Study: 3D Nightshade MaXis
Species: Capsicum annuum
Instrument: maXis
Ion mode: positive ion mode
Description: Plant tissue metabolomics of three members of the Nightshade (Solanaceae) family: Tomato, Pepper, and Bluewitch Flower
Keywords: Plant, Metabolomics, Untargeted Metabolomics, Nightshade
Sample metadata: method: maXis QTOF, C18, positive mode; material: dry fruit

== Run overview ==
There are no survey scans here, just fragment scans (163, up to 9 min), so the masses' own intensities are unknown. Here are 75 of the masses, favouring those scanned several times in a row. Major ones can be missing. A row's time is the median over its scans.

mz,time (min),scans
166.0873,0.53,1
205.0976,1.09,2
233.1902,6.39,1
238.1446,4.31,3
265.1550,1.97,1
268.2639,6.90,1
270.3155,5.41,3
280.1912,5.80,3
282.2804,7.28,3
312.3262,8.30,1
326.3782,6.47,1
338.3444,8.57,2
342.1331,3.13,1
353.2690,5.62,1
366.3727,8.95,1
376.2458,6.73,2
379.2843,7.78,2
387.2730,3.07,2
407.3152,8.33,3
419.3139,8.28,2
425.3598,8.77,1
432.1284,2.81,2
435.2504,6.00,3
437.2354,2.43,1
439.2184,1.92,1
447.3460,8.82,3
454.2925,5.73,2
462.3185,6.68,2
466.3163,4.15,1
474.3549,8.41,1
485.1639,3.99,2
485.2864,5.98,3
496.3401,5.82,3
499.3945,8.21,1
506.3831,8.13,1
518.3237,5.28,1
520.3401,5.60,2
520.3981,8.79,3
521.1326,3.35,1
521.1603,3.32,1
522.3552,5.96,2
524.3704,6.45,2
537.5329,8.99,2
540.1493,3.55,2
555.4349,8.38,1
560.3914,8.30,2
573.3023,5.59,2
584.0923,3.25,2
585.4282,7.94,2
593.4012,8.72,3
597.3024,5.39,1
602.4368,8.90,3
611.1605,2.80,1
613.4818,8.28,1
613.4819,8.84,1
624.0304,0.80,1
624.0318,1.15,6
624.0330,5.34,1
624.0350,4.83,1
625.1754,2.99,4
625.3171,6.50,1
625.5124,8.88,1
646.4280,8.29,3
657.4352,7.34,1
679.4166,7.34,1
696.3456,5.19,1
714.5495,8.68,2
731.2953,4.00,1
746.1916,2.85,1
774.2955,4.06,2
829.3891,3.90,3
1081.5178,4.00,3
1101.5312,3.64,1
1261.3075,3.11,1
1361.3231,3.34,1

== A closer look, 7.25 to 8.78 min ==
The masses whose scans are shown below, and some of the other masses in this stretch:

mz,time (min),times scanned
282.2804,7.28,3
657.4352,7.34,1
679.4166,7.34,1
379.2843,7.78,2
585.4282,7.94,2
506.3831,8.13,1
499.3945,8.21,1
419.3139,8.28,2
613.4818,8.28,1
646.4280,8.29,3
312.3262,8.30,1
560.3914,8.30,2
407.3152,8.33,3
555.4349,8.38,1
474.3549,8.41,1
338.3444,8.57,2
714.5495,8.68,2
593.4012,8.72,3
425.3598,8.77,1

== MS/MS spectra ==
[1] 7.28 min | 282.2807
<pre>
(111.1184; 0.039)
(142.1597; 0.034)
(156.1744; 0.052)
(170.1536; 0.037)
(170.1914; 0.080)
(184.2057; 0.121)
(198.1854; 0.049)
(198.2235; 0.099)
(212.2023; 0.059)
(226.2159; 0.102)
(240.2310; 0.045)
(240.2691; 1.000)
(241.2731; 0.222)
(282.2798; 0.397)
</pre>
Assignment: Peaks explained: 240.2691 C16H34N+, 226.2159 C14H28NO+, 212.2023 C13H26NO+, 198.2235 C13H28N+, 184.2057 C12H26N+, 170.1914 C11H24N+. Composition C18H36NO+; not identified further.
Chance of each structure for C18H35NO [M+H]+: CCCCCCC=CCCCCCCCCNC(C)=O (in silico) (0.16) | something else (0.84)

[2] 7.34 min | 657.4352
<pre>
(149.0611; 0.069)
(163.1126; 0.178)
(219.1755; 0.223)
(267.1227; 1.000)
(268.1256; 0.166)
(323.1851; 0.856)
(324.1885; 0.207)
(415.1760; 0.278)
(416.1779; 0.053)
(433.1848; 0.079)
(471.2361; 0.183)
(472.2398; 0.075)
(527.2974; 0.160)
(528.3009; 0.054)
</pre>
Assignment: Tentatively CC(C)(C)c1cc(CCC(=O)OCC(CO)(CO)COC(=O)CCc2cc(C(C)(C)C)c(O)c(C(C)(C)C)c2)cc(C(C)(C)C)c1O (C39H60O8, [M+H]+).
Chance of each structure for C39H60O8 [M+H]+: CC(C)(C)c1cc(CCC(=O)OCC(CO)(CO)COC(=O)CCc2cc(C(C)(C)C)c(O)c(C(C)(C)C)c2)cc(C(C)(C)C)c1O (0.65) | CC(C)(C)c1cc(CCC(=O)OCC(C)(COC(=O)CCc2cc(C(C)(C)C)c(O)c(C(C)(C)C)c2)C(O)O)cc(C(C)(C)C)c1O (0.07) | something else (0.28)

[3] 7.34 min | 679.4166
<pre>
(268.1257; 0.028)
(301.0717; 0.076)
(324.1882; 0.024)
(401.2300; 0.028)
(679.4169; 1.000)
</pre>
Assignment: Appears at about the same time as scan 2, and together they fit one molecule, C39H60O8, as [M+H]+ there and [M+Na]+ here. So this ion is probably C39H60NaO8+.
Chance of each structure for C39H60O8 [M+Na]+: CC(C)(C)c1cc(CCC(=O)OCC(CO)(CO)COC(=O)CCc2cc(C(C)(C)C)c(O)c(C(C)(C)C)c2)cc(C(C)(C)C)c1O (0.14) | something else (0.86)

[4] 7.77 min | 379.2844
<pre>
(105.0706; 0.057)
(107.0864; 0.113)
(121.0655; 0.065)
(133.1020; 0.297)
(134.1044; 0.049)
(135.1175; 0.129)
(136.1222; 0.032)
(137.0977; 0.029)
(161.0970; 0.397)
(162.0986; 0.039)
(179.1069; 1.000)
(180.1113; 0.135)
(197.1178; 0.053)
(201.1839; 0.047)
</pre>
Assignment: Assigned product ions: 179.1069 C11H15O2+, 161.0970 C11H13O+. Ion C23H39O4+, likely [M+H]+ of C23H38O4; structure open.
Chance of each structure for C23H38O4 [M+H]+: CCCCCCCCCCCC(=O)OC1CC(C)(C)C2=CC(=O)OC2(C)C1 (in silico) (0.19) | something else (0.81)

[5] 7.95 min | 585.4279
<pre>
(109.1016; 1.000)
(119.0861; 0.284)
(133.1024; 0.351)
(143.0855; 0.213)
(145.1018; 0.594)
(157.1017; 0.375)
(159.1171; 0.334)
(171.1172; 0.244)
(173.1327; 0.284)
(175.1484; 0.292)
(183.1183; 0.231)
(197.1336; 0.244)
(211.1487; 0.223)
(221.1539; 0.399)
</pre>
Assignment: Fragment formulas: 221.1539 C14H21O2+, 145.1018 C11H13+, 109.1016 C8H13+. Ion C40H57O3+, likely [M+H]+ of C40H56O3; structure open.
Chance of each structure for C40H56O3 [M+H]+: Antheraxanthin, CC(C=CC=C(C)C=CC1=C(C)CC(O)CC1(C)C)=CC=CC=C(C)C=CC=C(C)C=CC12OC1(C)CC(O)CC2(C)C (0.24) | capsanthin, CC(C=CC=C(C)C=CC(=O)C1(C)CC(O)CC1(C)C)=CC=CC=C(C)C=CC=C(C)C=CC1=C(C)CC(O)CC1(C)C (0.21) | CC(=O)CCCC(C)(C)C(=O)C=CC(C)=CC=CC(C)=CC=CC=C(C)C=CC=C(C)C=CC12OC1(C)CCCC2(C)C (0.04) | something else (0.51)

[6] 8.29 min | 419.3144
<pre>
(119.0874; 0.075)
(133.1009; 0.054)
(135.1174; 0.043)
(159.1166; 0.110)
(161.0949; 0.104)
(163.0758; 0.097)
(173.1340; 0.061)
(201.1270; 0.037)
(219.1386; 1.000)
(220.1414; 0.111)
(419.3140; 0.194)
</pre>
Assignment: Low-mass fragments fit 173.1340 C13H17+. Candidate ion formulas, none certain: C24H44NaO4+ 0.10.

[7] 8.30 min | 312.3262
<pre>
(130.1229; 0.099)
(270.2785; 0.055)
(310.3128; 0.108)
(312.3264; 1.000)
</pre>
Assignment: Assigned ions: 270.2785 C17H36NO+, 130.1229 C7H16NO+. Ion C20H42NO+, likely [M+H]+ of C20H41NO; structure open.

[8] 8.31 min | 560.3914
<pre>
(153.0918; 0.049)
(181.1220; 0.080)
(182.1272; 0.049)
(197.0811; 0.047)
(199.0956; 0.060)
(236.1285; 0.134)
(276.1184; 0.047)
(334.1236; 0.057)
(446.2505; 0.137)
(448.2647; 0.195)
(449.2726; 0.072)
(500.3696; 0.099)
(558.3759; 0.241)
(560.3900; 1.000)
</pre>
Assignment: Mass differences fit C2H4O2 to 500.3696. Ion C31H55NNaO6+, likely [M+Na]+ of C31H55NO6; structure open. A better scan would help confirm this.

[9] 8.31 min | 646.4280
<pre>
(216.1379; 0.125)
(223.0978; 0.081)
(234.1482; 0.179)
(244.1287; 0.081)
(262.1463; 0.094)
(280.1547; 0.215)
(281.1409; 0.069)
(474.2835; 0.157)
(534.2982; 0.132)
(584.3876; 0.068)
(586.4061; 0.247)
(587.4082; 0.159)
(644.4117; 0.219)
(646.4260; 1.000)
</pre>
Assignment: Mass differences fit C2H4O2 to 586.4061. Ion C35H61NNaO8+, likely [M+Na]+ of C35H61NO8; structure open. A better scan would help confirm this.

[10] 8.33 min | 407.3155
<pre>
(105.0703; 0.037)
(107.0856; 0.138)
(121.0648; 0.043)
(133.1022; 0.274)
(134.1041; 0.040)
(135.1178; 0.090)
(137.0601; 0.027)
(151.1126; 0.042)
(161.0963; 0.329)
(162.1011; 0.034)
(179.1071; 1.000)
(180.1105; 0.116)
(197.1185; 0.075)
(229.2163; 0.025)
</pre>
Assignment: Assigned ions: 197.1185 C11H17O3+, 179.1071 C11H15O2+, 161.0963 C11H13O+, 135.1178 C10H15+, 133.1022 C10H13+, 107.0856 C8H11+. Ion C25H43O4+, likely [M+H]+ of C25H42O4; structure open.
Chance of each structure for C25H42O4 [M+H]+: CCCCCCCCCCCCCC(=O)OC1CC(C)(C)C2=CC(=O)OC2(C)C1 (in silico) (0.21) | something else (0.79)

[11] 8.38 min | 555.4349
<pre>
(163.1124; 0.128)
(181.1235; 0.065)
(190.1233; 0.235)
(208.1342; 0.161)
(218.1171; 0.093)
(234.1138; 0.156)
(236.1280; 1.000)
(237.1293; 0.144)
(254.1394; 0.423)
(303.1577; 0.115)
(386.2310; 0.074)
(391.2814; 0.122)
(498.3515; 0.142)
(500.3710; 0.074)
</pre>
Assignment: Ion formula probably C31H59N2O6+. Another ion of the same compound would help confirm this.

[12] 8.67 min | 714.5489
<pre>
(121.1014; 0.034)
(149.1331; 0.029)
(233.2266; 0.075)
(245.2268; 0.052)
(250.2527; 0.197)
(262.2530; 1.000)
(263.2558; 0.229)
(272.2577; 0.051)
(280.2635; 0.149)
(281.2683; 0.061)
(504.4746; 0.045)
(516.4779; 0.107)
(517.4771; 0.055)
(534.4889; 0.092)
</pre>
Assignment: Fragment formulas: 262.2530 C18H32N+, 250.2527 C17H32N+. Tentatively the lipid HexCer 34:2;O3 (C40H75NO9, [M+H]+).

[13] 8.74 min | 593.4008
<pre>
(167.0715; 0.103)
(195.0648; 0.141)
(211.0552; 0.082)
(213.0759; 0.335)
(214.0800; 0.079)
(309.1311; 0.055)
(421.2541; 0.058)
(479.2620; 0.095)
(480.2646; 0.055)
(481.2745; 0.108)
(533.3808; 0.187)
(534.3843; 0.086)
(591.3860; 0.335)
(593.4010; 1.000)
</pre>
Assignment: Mass differences fit C2H4O2 to 533.3808. Assigned ions: 533.3808 C30H54NaO6+, 479.2620 C24H40NaO8+, 213.0759 C10H13O5+, 167.0715 C9H11O3+. Composition C32H58NaO8+; not identified further. Likely class: Carboxylic acids and derivatives.

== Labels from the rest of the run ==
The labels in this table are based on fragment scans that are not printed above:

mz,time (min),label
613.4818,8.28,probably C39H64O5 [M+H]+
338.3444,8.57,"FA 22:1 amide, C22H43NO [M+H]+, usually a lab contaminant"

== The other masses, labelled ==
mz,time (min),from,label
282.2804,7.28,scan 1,C18H36NO+
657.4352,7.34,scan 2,"tentatively CC(C)(C)c1cc(CCC(=O)OCC(CO)(CO)COC(=O)CCc2cc(C(C)(C)C)c(O)c(C(C)(C)C)c2)cc(C(C)(C)C)c1O, C39H60O8 [M+H]+, usually a lab contaminant"
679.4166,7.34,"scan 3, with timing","probably [M+Na]+ of the molecule that gives 657.4352 (C39H60O8), usually a lab contaminant"
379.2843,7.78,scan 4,probably C23H38O4 [M+H]+
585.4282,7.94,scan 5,probably C40H56O3 [M+H]+
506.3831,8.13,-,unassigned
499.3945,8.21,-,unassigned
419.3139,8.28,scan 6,unassigned
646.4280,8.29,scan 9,probably C35H61NO8 [M+Na]+
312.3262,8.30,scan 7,probably C20H41NO [M+H]+
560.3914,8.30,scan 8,probably C31H55NO6 [M+Na]+
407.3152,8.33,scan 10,probably C25H42O4 [M+H]+
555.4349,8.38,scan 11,tentatively C31H59N2O6+
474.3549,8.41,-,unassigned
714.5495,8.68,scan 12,"tentatively HexCer 34:2;O3, C40H75NO9 [M+H]+"
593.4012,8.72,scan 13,C32H58NaO8+
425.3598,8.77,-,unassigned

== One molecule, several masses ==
- At 7.34 min, 2 masses probably come from one molecule, tentatively CC(C)(C)c1cc(CCC(=O)OCC(CO)(CO)COC(=O)CCc2cc(C(C)(C)C)c(O)c(C(C)(C)C)c2)cc(C(C)(C)C)c1O (C39H60O8), usually a lab contaminant: 657.4352 [M+H]+ and 679.4166 [M+Na]+.